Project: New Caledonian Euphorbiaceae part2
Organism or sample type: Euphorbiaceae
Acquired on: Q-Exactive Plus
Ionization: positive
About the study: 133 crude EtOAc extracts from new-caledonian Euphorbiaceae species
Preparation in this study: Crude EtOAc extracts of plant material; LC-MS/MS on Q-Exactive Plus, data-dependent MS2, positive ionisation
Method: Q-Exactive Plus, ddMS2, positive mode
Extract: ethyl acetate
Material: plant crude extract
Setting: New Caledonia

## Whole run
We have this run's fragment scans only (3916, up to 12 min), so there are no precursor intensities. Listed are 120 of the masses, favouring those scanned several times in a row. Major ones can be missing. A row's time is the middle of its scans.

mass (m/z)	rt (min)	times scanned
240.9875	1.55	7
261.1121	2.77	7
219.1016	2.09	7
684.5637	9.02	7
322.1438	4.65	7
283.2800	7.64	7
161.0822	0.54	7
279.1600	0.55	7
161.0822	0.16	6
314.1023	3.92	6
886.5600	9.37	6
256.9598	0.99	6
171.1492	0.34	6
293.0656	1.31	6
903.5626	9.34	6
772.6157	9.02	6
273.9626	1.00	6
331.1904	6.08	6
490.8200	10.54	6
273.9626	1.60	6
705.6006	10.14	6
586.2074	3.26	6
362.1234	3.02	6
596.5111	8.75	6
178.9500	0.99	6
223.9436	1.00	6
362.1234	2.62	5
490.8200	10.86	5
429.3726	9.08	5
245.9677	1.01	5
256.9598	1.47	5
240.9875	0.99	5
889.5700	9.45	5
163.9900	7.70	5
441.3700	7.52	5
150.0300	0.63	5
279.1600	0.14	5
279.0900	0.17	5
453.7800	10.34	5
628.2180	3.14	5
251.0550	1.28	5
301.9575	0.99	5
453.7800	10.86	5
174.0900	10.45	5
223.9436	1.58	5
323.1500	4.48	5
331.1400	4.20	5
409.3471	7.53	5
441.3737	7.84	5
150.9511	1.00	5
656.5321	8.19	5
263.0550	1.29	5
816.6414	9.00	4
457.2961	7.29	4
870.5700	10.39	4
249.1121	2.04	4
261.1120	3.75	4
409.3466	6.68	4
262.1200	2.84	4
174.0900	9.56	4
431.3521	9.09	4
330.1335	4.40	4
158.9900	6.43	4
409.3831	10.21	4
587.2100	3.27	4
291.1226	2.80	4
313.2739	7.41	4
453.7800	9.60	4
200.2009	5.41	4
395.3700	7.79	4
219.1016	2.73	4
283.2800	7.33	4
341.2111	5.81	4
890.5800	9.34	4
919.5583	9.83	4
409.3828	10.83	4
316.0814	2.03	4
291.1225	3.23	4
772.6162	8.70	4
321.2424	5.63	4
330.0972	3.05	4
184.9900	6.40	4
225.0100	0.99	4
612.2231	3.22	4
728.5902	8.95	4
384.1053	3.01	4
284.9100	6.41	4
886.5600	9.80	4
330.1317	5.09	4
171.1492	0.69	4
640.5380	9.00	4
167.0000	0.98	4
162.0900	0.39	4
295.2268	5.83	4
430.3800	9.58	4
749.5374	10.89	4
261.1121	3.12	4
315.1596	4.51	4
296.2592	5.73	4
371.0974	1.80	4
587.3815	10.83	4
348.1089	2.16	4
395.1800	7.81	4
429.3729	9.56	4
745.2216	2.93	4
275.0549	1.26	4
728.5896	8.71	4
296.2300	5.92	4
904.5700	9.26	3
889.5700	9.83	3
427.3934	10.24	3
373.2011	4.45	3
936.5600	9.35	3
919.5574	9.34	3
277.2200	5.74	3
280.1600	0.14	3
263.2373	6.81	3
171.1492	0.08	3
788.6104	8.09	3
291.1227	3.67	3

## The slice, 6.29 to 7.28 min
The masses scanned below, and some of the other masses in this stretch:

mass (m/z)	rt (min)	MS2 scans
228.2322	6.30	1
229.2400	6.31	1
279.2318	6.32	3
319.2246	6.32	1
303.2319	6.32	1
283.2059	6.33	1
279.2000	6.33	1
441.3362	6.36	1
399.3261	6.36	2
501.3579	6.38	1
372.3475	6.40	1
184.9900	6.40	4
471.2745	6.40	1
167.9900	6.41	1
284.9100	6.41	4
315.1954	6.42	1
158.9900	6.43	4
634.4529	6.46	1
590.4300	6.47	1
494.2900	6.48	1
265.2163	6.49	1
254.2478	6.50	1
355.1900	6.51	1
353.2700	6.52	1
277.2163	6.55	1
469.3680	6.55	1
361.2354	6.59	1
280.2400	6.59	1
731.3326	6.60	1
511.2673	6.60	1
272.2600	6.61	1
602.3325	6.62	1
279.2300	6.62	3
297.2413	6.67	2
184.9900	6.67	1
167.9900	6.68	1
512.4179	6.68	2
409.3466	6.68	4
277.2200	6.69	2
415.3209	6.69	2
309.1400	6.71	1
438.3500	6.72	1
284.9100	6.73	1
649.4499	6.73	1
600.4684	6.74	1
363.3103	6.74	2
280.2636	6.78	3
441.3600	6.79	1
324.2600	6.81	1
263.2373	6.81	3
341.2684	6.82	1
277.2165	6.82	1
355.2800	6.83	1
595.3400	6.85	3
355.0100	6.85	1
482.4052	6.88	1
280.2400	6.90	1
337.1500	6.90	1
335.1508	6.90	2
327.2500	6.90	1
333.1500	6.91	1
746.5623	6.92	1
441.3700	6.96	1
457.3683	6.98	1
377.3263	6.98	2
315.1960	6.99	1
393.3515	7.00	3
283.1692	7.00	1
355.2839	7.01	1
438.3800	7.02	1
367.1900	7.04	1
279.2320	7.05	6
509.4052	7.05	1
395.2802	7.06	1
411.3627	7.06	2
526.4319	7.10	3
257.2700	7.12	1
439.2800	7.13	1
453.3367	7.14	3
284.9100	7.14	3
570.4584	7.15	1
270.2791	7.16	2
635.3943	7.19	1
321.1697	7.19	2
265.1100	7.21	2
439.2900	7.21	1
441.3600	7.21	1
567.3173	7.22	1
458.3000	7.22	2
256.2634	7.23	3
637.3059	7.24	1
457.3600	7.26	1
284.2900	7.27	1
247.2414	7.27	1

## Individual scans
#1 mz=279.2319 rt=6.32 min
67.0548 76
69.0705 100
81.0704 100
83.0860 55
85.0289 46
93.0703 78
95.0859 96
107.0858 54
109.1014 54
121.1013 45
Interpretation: FA 18:2;O, C18H32O3, [M+H-H2O]+ (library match).
Annotated peaks: 121.1013 C9H13+ (loss of C9H18O2); 109.1014 C8H13+ (loss of C10H18O2); 107.0858 C8H11+ (loss of C10H20O2); 95.0859 C7H11+ (loss of C11H20O2); 93.0703 C7H9+ (loss of C11H22O2); 83.0860 C6H11+ (loss of C12H20O2); 81.0704 C6H9+ (loss of C12H22O2); 69.0705 C5H9+; 67.0548 C5H7+

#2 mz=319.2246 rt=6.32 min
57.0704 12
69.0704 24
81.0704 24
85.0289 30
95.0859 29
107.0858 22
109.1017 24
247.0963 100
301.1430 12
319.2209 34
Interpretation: Small ions: 109.1017 C8H13+, 107.0858 C8H11+, 95.0859 C7H11+, 85.0289 C4H5O2+, 81.0704 C6H9+, 69.0704 C5H9+, 57.0704 C4H9+.

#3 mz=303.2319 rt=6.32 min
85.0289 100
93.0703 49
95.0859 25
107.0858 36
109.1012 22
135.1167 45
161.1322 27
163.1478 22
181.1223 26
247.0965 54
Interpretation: Small ions: 163.1478 C12H19+, 161.1322 C12H17+, 135.1167 C10H15+, 109.1012 C8H13+, 107.0858 C8H11+, 95.0859 C7H11+, 93.0703 C7H9+, 85.0289 C4H5O2+.

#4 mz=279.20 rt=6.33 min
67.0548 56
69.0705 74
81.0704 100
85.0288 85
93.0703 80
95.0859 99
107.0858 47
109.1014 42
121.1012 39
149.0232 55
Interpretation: Small ions: 69.0705 C5H9+, 67.0548 C5H7+.

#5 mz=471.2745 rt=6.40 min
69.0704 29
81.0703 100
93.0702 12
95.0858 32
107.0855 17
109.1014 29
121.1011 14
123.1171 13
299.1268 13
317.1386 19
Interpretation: Small ions: 123.1171 C9H15+, 121.1011 C9H13+, 109.1014 C8H13+, 107.0855 C8H11+, 95.0858 C7H11+, 93.0702 C7H9+, 81.0703 C6H9+, 69.0704 C5H9+.

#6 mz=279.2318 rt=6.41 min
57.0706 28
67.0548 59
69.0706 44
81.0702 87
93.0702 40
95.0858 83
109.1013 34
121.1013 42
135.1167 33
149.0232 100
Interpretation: [M+H-H2O]+ of FA 18:2;O, C18H32O3; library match, given at the level the spectrum supports.
Annotated peaks: 135.1167 C10H15+ (loss of C8H16O2); 121.1013 C9H13+ (loss of C9H18O2); 109.1013 C8H13+ (loss of C10H18O2); 95.0858 C7H11+ (loss of C11H20O2); 93.0702 C7H9+ (loss of C11H22O2); 81.0702 C6H9+ (loss of C12H22O2); 69.0706 C5H9+; 67.0548 C5H7+; 57.0706 C4H9+

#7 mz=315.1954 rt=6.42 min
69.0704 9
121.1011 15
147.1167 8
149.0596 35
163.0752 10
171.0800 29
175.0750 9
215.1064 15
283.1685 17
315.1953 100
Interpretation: Small ions: 147.1167 C11H15+, 121.1011 C9H13+, 69.0704 C5H9+.

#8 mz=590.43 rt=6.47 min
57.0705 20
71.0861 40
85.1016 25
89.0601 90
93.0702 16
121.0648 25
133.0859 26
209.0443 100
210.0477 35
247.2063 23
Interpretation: Small ions: 133.0859 C6H13O3+, 121.0648 C8H9O+, 93.0702 C7H9+, 89.0601 C4H9O2+, 85.1016 C6H13+, 71.0861 C5H11+, 57.0705 C4H9+.

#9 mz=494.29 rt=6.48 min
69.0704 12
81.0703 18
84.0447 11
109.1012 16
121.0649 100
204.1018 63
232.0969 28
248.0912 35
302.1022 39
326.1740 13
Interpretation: Small ions: 121.0649 C8H9O+, 109.1012 C8H13+, 84.0447 C4H6NO+, 81.0703 C6H9+, 69.0704 C5H9+.

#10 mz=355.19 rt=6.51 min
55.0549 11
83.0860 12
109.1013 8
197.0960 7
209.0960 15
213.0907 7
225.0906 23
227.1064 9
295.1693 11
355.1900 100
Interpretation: Small ions: 109.1013 C8H13+, 83.0860 C6H11+, 55.0549 C4H7+.

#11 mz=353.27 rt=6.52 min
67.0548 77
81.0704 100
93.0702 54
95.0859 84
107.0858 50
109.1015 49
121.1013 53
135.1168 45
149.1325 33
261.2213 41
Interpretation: C21H36O4, seen as [M+H]+: MG 18:3.
Annotated peaks: 261.2213 C18H29O+ (loss of C3H8O3); 149.1325 C11H17+; 135.1168 C10H15+; 121.1013 C9H13+; 109.1015 C8H13+; 107.0858 C8H11+; 95.0859 C7H11+; 93.0702 C7H9+; 81.0704 C6H9+; 67.0548 C5H7+

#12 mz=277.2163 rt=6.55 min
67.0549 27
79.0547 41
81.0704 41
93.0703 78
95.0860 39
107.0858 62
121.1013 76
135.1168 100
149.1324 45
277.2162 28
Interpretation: FA 18:3;O, C18H30O3, [M+H-H2O]+ (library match).
Annotated peaks: 277.2162 precursor; 149.1324 C11H17+ (loss of C7H12O2); 135.1168 C10H15+ (loss of C8H14O2); 121.1013 C9H13+ (loss of C9H16O2); 107.0858 C8H11+ (loss of C10H18O2); 95.0860 C7H11+ (loss of C11H18O2); 93.0703 C7H9+ (loss of C11H20O2); 81.0704 C6H9+ (loss of C12H20O2); 79.0547 C6H7+ (loss of C12H22O2); 67.0549 C5H7+

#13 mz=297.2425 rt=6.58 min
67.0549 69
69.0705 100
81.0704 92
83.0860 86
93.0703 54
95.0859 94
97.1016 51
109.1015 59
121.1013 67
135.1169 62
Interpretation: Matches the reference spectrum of FA 18:2;O: C18H32O3, ion [M+H]+. The places of the oxygens and of any double bond are not determined.
Annotated peaks: 135.1169 C10H15+ (loss of C8H18O3); 121.1013 C9H13+ (loss of C9H20O3); 109.1015 C8H13+ (loss of C10H20O3); 97.1016 C7H13+; 95.0859 C7H11+; 93.0703 C7H9+; 83.0860 C6H11+; 81.0704 C6H9+; 69.0705 C5H9+; 67.0549 C5H7+

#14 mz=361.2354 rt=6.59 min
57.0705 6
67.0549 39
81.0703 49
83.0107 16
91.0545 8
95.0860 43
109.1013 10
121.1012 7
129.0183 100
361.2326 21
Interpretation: Small ions: 121.1012 C9H13+, 109.1013 C8H13+, 95.0860 C7H11+, 91.0545 C7H7+, 81.0703 C6H9+, 67.0549 C5H7+, 57.0705 C4H9+.

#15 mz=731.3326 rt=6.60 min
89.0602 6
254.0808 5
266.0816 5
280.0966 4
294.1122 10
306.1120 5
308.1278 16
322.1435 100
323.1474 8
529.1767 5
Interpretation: Small ions: 89.0602 C4H9O2+.

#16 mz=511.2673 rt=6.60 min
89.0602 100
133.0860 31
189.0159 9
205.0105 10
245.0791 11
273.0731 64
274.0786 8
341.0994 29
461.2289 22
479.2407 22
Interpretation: Small ions: 133.0860 C6H13O3+, 89.0602 C4H9O2+.

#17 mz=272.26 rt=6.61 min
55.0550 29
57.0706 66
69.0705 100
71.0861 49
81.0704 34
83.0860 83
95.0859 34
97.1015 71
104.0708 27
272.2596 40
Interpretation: Small ions: 104.0708 C4H10NO2+, 97.1015 C7H13+, 83.0860 C6H11+, 71.0861 C5H11+, 69.0705 C5H9+, 57.0706 C4H9+.

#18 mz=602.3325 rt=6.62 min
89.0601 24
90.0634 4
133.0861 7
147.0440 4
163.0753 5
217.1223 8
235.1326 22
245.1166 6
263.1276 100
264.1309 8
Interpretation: Small ions: 133.0861 C6H13O3+, 89.0601 C4H9O2+.

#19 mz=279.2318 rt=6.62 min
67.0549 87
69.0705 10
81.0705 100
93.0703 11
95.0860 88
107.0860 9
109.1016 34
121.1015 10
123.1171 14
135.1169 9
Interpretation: FA 18:3, C18H30O2, [M+H]+ (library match). Double-bond position and branching are not determined.
Annotated peaks: 135.1169 C10H15+ (loss of C8H16O2); 123.1171 C9H15+ (loss of C9H16O2); 121.1015 C9H13+ (loss of C9H18O2); 109.1016 C8H13+ (loss of C10H18O2); 107.0860 C8H11+ (loss of C10H20O2); 95.0860 C7H11+ (loss of C11H20O2); 93.0703 C7H9+ (loss of C11H22O2); 81.0705 C6H9+ (loss of C12H22O2); 69.0705 C5H9+; 67.0549 C5H7+

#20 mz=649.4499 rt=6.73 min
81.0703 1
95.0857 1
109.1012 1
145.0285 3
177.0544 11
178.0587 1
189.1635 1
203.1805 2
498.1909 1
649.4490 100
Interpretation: Small ions: 109.1012 C8H13+, 95.0857 C7H11+, 81.0703 C6H9+.

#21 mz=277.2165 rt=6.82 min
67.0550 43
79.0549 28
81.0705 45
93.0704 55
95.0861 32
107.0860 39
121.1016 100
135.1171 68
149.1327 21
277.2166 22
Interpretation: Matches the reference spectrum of FA 18:3;O: C18H30O3, ion [M+H-H2O]+. The places of the oxygens and of any double bond are not determined.
Annotated peaks: 277.2166 precursor; 149.1327 C11H17+ (loss of C7H12O2); 135.1171 C10H15+ (loss of C8H14O2); 121.1016 C9H13+ (loss of C9H16O2); 107.0860 C8H11+ (loss of C10H18O2); 95.0861 C7H11+ (loss of C11H18O2); 93.0704 C7H9+ (loss of C11H20O2); 81.0705 C6H9+ (loss of C12H20O2); 79.0549 C6H7+ (loss of C12H22O2); 67.0550 C5H7+

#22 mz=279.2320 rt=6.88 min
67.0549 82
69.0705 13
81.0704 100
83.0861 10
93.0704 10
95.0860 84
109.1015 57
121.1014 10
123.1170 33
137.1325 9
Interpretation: C18H32O3, seen as [M+H-H2O]+: FA 18:2;O. Only the carbons, unsaturation and extra oxygens of the chain are known.
Annotated peaks: 137.1325 C10H17+ (loss of C8H14O2); 123.1170 C9H15+ (loss of C9H16O2); 121.1014 C9H13+ (loss of C9H18O2); 109.1015 C8H13+ (loss of C10H18O2); 95.0860 C7H11+ (loss of C11H20O2); 93.0704 C7H9+ (loss of C11H22O2); 83.0861 C6H11+ (loss of C12H20O2); 81.0704 C6H9+ (loss of C12H22O2); 69.0705 C5H9+; 67.0549 C5H7+

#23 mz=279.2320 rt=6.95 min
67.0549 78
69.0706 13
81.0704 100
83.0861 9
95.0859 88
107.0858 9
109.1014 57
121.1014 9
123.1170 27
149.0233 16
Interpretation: C18H32O3, seen as [M+H-H2O]+: FA 18:2;O.
Annotated peaks: 123.1170 C9H15+ (loss of C9H16O2); 121.1014 C9H13+ (loss of C9H18O2); 109.1014 C8H13+ (loss of C10H18O2); 107.0858 C8H11+ (loss of C10H20O2); 95.0859 C7H11+ (loss of C11H20O2); 83.0861 C6H11+ (loss of C12H20O2); 81.0704 C6H9+ (loss of C12H22O2); 69.0706 C5H9+; 67.0549 C5H7+

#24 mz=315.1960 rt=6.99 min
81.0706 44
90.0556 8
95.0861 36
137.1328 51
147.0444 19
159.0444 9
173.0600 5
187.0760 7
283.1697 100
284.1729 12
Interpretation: Small ions: 137.1328 C10H17+, 95.0861 C7H11+, 90.0556 C3H8NO2+, 81.0706 C6H9+.

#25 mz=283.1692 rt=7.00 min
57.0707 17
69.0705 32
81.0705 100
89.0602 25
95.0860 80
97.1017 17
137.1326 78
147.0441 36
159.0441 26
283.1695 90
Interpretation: Small ions: 137.1326 C10H17+, 97.1017 C7H13+, 95.0860 C7H11+, 89.0602 C4H9O2+, 81.0705 C6H9+, 69.0705 C5H9+.

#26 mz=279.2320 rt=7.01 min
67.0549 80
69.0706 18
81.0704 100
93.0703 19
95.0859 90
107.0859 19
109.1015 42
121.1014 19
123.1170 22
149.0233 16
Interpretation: Lipid FA 18:2;O (C18H32O3, [M+H-H2O]+), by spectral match.
Annotated peaks: 123.1170 C9H15+ (loss of C9H16O2); 121.1014 C9H13+ (loss of C9H18O2); 109.1015 C8H13+ (loss of C10H18O2); 107.0859 C8H11+ (loss of C10H20O2); 95.0859 C7H11+ (loss of C11H20O2); 93.0703 C7H9+ (loss of C11H22O2); 81.0704 C6H9+ (loss of C12H22O2); 69.0706 C5H9+; 67.0549 C5H7+

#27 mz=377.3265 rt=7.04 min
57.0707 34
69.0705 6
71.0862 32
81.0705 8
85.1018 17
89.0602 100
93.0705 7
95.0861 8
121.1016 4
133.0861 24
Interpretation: Small ions: 133.0861 C6H13O3+, 95.0861 C7H11+, 93.0705 C7H9+, 89.0602 C4H9O2+, 85.1018 C6H13+, 81.0705 C6H9+, 71.0862 C5H11+, 69.0705 C5H9+.

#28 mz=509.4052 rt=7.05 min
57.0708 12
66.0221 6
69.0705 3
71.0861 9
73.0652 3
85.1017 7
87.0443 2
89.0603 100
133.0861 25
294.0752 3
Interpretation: Small ions: 133.0861 C6H13O3+, 89.0603 C4H9O2+, 85.1017 C6H13+, 71.0861 C5H11+.

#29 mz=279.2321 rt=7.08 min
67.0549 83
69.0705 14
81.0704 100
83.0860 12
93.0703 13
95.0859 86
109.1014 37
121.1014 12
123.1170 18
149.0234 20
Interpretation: C18H32O3, seen as [M+H-H2O]+: FA 18:2;O.
Annotated peaks: 123.1170 C9H15+ (loss of C9H16O2); 121.1014 C9H13+ (loss of C9H18O2); 109.1014 C8H13+ (loss of C10H18O2); 95.0859 C7H11+ (loss of C11H20O2); 93.0703 C7H9+ (loss of C11H22O2); 83.0860 C6H11+ (loss of C12H20O2); 81.0704 C6H9+ (loss of C12H22O2); 69.0705 C5H9+; 67.0549 C5H7+

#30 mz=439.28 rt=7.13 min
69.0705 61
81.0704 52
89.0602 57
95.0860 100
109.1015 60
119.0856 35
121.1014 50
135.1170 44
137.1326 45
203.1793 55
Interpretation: Small ions: 137.1326 C10H17+, 135.1170 C10H15+, 121.1014 C9H13+, 119.0856 C9H11+, 109.1015 C8H13+, 95.0860 C7H11+, 89.0602 C4H9O2+, 81.0704 C6H9+, 69.0705 C5H9+.

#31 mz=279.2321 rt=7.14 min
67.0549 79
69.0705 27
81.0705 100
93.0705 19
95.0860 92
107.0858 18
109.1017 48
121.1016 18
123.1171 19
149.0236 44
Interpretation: C18H32O3, seen as [M+H-H2O]+: FA 18:2;O. Only the carbons, unsaturation and extra oxygens of the chain are known.
Annotated peaks: 123.1171 C9H15+ (loss of C9H16O2); 121.1016 C9H13+ (loss of C9H18O2); 109.1017 C8H13+ (loss of C10H18O2); 107.0858 C8H11+ (loss of C10H20O2); 95.0860 C7H11+ (loss of C11H20O2); 93.0705 C7H9+ (loss of C11H22O2); 81.0705 C6H9+ (loss of C12H22O2); 69.0705 C5H9+; 67.0549 C5H7+

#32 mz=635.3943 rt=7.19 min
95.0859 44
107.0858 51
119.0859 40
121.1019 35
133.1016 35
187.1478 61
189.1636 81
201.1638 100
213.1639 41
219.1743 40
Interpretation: Small ions: 133.1016 C10H13+, 121.1019 C9H13+, 119.0859 C9H11+, 107.0858 C8H11+, 95.0859 C7H11+.

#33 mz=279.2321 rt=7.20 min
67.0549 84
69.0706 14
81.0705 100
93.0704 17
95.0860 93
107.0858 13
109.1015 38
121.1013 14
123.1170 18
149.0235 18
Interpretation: [M+H-H2O]+ of FA 18:2;O, C18H32O3; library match, given at the level the spectrum supports.
Annotated peaks: 123.1170 C9H15+ (loss of C9H16O2); 121.1013 C9H13+ (loss of C9H18O2); 109.1015 C8H13+ (loss of C10H18O2); 107.0858 C8H11+ (loss of C10H20O2); 95.0860 C7H11+ (loss of C11H20O2); 93.0704 C7H9+ (loss of C11H22O2); 81.0705 C6H9+ (loss of C12H22O2); 69.0706 C5H9+; 67.0549 C5H7+

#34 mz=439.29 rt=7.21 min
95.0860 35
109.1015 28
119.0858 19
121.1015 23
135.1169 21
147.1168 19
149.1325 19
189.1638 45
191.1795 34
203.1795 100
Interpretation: Small ions: 149.1325 C11H17+, 147.1168 C11H15+, 135.1169 C10H15+, 121.1015 C9H13+, 119.0858 C9H11+, 109.1015 C8H13+, 95.0860 C7H11+.

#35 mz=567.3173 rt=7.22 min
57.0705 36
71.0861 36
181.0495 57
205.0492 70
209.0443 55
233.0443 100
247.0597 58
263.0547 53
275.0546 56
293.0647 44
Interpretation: Small ions: 71.0861 C5H11+, 57.0705 C4H9+.

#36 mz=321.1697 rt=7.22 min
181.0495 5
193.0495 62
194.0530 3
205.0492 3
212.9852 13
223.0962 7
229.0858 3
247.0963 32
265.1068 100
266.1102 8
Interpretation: No annotation.

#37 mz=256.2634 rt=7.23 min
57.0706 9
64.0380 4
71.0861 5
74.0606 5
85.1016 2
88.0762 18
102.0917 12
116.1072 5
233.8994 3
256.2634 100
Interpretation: [M+H]+, C16H33NO, C(CCCCCC)CCCCCCCCC(N)=O, Palmitamide [level 2] In shorthand, FA 16:0 amide. Branching and double-bond position are not determined by this spectrum.
Annotated peaks: 256.2634 precursor; 116.1072 C6H14NO+ (loss of C10H20); 102.0917 C5H12NO+ (loss of C11H22); 88.0762 C4H10NO+ (loss of C12H24); 85.1016 C6H13+ (loss of C10H21NO); 74.0606 C3H8NO+ (loss of C13H26); 71.0861 C5H11+ (loss of C11H23NO); 57.0706 C4H9+ (loss of C12H25NO)

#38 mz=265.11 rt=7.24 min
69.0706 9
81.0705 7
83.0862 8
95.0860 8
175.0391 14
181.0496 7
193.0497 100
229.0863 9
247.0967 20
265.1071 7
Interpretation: Reads as metal adduct ion.

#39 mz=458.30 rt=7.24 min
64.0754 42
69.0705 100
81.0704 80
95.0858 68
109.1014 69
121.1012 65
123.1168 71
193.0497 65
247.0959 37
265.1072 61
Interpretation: Best ion formula, uncertain: C28H41O5+. What was isolated is the M+1 isotope of that ion.

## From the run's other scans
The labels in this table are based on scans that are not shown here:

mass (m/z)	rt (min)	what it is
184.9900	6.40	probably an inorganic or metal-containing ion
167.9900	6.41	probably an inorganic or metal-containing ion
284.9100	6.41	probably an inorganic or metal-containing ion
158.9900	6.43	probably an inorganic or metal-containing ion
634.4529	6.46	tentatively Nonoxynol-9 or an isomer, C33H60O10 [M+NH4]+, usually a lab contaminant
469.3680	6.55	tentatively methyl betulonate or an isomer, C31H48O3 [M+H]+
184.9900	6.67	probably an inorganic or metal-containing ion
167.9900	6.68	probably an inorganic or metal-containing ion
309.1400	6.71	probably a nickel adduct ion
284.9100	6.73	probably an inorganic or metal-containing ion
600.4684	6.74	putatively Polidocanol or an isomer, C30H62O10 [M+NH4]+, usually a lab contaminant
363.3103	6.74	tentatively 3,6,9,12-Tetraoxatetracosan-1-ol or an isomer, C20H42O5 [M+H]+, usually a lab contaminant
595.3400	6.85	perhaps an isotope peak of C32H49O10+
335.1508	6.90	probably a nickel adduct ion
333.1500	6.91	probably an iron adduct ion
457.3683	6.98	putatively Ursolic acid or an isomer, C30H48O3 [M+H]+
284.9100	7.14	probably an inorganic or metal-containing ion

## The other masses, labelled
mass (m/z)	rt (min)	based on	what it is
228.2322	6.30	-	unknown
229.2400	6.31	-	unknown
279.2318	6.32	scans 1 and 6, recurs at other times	putatively FA 18:2;O, C18H32O3 [M+H-H2O]+ (perhaps background, or a peak's tail)
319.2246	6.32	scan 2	unknown
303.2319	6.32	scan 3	unknown
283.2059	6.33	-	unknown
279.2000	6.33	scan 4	unknown
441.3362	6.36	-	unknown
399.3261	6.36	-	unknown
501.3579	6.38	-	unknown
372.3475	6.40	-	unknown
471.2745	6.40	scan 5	unknown
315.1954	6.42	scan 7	unknown
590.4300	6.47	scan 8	unknown
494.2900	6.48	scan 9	unknown
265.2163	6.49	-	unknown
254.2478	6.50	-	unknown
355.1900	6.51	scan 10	unknown
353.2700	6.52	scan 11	putatively MG 18:3, C21H36O4 [M+H]+
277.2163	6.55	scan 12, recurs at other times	putatively FA 18:3;O, C18H30O3 [M+H-H2O]+ (perhaps background, or a peak's tail)
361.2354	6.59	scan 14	unknown
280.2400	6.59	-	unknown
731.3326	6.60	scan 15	unknown
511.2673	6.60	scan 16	unknown
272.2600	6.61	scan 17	unknown
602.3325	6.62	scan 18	unknown
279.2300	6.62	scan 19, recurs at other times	putatively FA 18:3, C18H30O2 [M+H]+ (perhaps background, or a peak's tail)
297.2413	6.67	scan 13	putatively FA 18:2;O, C18H32O3 [M+H]+
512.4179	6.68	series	likely an ethoxylated polymer, in a series 44.026 Da apart in neutral mass
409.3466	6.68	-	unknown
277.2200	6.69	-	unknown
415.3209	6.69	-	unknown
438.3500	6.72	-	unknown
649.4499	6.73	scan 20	unknown
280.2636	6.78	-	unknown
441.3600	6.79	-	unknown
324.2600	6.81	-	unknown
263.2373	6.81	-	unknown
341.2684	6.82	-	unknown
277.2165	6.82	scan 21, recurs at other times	putatively FA 18:3;O, C18H30O3 [M+H-H2O]+ (perhaps background, or a peak's tail)
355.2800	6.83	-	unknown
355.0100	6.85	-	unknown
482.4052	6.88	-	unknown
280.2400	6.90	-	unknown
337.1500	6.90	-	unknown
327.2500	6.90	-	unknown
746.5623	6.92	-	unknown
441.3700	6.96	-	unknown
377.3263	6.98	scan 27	unknown
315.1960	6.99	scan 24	unknown
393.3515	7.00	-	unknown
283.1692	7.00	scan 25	unknown
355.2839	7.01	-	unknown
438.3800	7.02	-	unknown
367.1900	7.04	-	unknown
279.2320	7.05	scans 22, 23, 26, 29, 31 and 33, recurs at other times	putatively FA 18:2;O, C18H32O3 [M+H-H2O]+ (perhaps background, or a peak's tail)
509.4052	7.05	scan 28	unknown
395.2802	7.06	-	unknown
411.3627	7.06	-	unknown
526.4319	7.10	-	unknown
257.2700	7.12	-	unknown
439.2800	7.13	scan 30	unknown
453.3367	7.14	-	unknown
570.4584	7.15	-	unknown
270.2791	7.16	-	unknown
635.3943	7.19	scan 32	unknown
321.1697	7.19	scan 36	unknown
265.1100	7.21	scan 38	probably a metal adduct ion
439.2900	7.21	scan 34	unknown
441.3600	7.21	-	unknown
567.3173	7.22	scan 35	unknown
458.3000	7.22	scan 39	perhaps an isotope peak of C28H41O5+
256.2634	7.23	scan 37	putatively Palmitamide or an isomer, C16H33NO [M+H]+, usually a lab contaminant
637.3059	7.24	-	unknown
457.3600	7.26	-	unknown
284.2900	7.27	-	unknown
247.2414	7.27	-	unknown